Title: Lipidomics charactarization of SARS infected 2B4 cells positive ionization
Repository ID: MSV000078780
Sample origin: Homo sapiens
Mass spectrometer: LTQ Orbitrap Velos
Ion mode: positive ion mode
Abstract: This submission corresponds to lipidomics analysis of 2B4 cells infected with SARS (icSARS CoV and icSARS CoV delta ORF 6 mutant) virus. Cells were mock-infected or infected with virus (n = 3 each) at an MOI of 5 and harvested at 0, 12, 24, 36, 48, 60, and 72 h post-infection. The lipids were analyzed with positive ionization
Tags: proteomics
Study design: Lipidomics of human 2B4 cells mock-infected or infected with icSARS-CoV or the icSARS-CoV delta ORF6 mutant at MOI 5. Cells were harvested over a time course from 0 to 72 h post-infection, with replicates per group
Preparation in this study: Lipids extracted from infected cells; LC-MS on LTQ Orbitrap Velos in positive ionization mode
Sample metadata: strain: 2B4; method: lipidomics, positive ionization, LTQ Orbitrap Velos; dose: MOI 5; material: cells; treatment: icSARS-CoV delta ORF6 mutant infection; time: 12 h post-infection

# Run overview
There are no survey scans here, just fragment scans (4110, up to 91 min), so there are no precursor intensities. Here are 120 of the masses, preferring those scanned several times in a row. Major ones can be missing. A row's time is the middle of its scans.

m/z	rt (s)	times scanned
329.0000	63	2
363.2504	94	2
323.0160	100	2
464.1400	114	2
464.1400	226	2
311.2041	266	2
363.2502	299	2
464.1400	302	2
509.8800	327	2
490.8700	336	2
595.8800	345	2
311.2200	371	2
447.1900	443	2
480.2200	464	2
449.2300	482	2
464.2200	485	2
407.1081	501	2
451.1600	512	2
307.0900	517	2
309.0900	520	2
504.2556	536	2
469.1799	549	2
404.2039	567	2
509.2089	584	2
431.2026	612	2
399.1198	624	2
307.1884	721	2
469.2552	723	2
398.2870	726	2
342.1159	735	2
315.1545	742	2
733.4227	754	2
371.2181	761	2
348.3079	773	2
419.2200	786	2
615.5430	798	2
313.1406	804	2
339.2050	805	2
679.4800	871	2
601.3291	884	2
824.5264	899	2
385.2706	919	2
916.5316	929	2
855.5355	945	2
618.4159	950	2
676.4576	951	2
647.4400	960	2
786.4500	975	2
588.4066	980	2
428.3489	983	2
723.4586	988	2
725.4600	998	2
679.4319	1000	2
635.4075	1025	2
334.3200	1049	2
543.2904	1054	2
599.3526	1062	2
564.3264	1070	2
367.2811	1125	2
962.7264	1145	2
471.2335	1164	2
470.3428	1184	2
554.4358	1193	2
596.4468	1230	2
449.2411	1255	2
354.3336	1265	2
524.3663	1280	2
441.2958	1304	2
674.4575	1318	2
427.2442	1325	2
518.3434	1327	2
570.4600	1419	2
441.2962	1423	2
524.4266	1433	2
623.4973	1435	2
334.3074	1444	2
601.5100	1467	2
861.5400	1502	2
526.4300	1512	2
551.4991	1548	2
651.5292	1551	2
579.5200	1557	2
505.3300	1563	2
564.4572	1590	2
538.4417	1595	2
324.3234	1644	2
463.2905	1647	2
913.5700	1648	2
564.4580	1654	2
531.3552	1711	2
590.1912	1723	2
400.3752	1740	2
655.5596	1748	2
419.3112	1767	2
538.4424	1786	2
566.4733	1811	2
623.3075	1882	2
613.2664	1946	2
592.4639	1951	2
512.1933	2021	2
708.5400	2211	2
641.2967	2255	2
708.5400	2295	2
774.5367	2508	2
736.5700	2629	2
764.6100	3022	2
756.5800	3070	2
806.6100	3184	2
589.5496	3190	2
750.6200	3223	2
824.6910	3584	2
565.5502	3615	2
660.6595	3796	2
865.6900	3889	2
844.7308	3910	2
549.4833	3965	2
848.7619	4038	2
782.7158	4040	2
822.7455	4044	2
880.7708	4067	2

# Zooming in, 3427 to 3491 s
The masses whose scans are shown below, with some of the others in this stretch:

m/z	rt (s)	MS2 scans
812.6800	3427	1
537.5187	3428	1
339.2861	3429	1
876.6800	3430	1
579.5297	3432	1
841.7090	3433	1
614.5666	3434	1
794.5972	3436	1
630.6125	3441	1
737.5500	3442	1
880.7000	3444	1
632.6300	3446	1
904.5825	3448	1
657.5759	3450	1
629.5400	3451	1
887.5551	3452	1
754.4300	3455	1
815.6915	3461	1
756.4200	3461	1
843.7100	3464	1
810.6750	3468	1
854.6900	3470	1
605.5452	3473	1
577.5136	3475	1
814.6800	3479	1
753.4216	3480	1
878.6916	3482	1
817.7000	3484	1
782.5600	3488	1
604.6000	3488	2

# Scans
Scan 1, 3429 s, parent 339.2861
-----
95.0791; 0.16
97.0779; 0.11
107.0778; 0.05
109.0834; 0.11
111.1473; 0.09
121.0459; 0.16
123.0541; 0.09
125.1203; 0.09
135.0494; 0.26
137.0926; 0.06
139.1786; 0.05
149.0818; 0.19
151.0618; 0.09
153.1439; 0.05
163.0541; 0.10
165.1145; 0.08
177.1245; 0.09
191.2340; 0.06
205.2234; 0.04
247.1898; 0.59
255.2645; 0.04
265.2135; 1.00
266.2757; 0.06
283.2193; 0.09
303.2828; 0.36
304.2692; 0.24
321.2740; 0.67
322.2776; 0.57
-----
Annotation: Composition C21H39O3+; not identified further. A better scan would help confirm this. Some main peaks are unassigned, so the spectrum may be mixed.

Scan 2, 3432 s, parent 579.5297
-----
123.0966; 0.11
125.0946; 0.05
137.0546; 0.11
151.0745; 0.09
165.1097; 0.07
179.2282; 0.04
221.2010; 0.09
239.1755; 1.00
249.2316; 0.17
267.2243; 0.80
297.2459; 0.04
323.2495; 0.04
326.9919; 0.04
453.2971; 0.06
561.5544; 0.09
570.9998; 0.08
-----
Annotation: Composition C37H71O4+; not identified further. A better scan would help confirm this.

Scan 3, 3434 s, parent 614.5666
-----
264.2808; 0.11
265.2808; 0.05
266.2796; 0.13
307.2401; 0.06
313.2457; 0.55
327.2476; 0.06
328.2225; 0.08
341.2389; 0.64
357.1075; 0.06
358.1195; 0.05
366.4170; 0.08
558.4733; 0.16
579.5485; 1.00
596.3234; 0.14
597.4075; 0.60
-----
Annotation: Ion formula probably C37H76NO5+.

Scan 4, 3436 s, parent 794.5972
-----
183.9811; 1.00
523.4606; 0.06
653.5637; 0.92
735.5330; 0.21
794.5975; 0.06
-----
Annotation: Ion formula probably C46H85NO7P+. A better scan would help confirm this.

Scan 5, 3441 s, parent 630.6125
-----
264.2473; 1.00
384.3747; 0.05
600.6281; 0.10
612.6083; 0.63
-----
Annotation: Composition C42H80NO2+; not identified further. A better scan would help confirm this.

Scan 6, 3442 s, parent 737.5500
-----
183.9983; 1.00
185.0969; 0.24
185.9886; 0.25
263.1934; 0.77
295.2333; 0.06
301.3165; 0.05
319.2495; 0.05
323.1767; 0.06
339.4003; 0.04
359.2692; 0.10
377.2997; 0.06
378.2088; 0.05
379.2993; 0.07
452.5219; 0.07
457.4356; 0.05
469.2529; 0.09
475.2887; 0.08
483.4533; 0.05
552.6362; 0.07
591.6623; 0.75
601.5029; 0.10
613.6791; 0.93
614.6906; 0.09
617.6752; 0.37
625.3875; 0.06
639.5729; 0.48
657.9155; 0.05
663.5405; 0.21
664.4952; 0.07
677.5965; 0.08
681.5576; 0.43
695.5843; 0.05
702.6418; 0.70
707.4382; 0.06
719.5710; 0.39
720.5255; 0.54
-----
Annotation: Ion formula probably C42H78N2O6P+. A better scan would help confirm this.

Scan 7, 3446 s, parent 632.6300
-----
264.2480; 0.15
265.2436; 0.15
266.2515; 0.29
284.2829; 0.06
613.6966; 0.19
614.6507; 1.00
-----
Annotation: Ion formula probably C42H82NO2+. A better scan would help confirm this. Some main peaks are unassigned, so the spectrum may be mixed.

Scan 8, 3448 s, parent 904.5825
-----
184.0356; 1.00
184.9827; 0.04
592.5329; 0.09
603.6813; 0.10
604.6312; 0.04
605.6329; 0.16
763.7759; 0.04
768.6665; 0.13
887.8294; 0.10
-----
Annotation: Ion formula probably C47H87NO13P+.
Fragment ions: 184.0356 = C4H11NO5P+; 184.9827 = C3H6O7P+

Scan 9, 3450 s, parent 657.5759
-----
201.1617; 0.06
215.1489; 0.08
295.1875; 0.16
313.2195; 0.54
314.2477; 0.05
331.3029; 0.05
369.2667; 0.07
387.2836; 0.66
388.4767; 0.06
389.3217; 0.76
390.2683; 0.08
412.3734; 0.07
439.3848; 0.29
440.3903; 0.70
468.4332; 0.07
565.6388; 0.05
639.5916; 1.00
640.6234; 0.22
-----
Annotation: Composition C43H77O4+; not identified further. A better scan would help confirm this. Some main peaks are unassigned, so the spectrum may be mixed.

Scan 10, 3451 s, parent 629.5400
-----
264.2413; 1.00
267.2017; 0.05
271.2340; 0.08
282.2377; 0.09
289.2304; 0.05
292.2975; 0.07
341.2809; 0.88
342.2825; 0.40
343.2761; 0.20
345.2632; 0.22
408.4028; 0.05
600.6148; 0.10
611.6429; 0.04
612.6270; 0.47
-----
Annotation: Ion formula probably C41H71O4+. The selected precursor is its M+2 isotope peak.

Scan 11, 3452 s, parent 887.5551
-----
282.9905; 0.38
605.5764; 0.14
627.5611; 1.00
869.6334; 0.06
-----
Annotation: A weak lead: PI 38:4, C47H83O13P, [M+H]+. A better scan would help confirm this.

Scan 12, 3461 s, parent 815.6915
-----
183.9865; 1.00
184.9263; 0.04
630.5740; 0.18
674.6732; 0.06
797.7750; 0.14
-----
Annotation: Ion formula probably C47H96N2O6P+.

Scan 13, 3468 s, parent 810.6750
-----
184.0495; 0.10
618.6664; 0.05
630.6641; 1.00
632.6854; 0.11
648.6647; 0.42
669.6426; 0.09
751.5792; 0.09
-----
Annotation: Ion formula probably C48H92NO8+. A better scan would help confirm this.

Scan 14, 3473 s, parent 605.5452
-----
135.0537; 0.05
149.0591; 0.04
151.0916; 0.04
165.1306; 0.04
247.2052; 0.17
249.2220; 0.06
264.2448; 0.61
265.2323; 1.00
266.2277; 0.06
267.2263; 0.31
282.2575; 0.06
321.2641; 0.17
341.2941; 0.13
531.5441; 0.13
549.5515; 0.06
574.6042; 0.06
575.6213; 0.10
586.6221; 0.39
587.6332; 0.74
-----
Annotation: Composition C39H73O4+; not identified further. A better scan would help confirm this.

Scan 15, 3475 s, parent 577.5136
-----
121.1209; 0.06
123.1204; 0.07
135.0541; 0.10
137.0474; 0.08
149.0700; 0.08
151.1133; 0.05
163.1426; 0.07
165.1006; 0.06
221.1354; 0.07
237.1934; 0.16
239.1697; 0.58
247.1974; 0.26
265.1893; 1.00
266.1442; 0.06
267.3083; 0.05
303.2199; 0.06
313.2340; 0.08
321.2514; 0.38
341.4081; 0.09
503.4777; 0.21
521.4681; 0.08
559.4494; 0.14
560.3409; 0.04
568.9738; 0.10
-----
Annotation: Ion formula probably C37H69O4+. A better scan would help confirm this.

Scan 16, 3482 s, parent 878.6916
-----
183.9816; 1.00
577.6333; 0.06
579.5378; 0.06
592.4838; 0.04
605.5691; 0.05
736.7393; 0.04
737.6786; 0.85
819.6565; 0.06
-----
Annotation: Ion formula probably C52H97NO7P+. Some main peaks are unassigned, so the spectrum may be mixed.

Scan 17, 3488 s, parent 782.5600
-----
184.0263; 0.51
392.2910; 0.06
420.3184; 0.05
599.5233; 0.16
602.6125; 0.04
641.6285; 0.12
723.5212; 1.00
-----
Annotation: Ion formula probably C42H82NNaO8P+. A better scan would help confirm this.
Fragment ions: 723.5212 = C40H77NaO7P+ (C2H5NO lost)

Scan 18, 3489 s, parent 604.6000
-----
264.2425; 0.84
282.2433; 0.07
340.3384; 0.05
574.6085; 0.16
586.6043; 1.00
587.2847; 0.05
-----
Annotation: Composition C40H78NO2+; not identified further. A better scan would help confirm this. Some main peaks are unassigned, so the spectrum may be mixed.

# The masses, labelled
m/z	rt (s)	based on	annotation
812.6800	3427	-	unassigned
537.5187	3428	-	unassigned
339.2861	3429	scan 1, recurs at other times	probably C21H39O3+ (the spectrum may be mixed) (perhaps background, or a peak's tail)
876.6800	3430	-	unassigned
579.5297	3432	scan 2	probably C37H71O4+
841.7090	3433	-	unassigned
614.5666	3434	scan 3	tentatively C37H76NO5+
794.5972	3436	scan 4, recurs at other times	tentatively C46H85NO7P+ (perhaps background, or a peak's tail)
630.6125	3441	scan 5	probably C42H80NO2+
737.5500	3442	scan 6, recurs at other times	tentatively C42H78N2O6P+ (perhaps background, or a peak's tail)
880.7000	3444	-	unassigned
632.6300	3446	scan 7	tentatively C42H82NO2+ (the spectrum may be mixed)
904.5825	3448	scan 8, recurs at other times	tentatively C47H87NO13P+ (perhaps background, or a peak's tail)
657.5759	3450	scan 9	probably C43H77O4+ (the spectrum may be mixed)
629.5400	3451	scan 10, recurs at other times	perhaps an isotope peak of C41H71O4+ (perhaps background, or a peak's tail)
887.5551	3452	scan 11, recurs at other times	tentatively PI 38:4, C47H83O13P [M+H]+ (perhaps background, or a peak's tail)
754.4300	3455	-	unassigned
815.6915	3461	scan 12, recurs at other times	tentatively C47H96N2O6P+ (perhaps background, or a peak's tail)
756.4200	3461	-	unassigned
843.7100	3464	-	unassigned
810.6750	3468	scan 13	tentatively C48H92NO8+
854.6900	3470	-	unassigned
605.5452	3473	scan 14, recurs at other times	probably C39H73O4+ (perhaps background, or a peak's tail)
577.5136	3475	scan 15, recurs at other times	tentatively C37H69O4+ (perhaps background, or a peak's tail)
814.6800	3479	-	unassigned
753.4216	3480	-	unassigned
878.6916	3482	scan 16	tentatively C52H97NO7P+ (the spectrum may be mixed)
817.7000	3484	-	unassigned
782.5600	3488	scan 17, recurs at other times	tentatively C42H82NNaO8P+ (perhaps background, or a peak's tail)
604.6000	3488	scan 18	probably C40H78NO2+ (the spectrum may be mixed)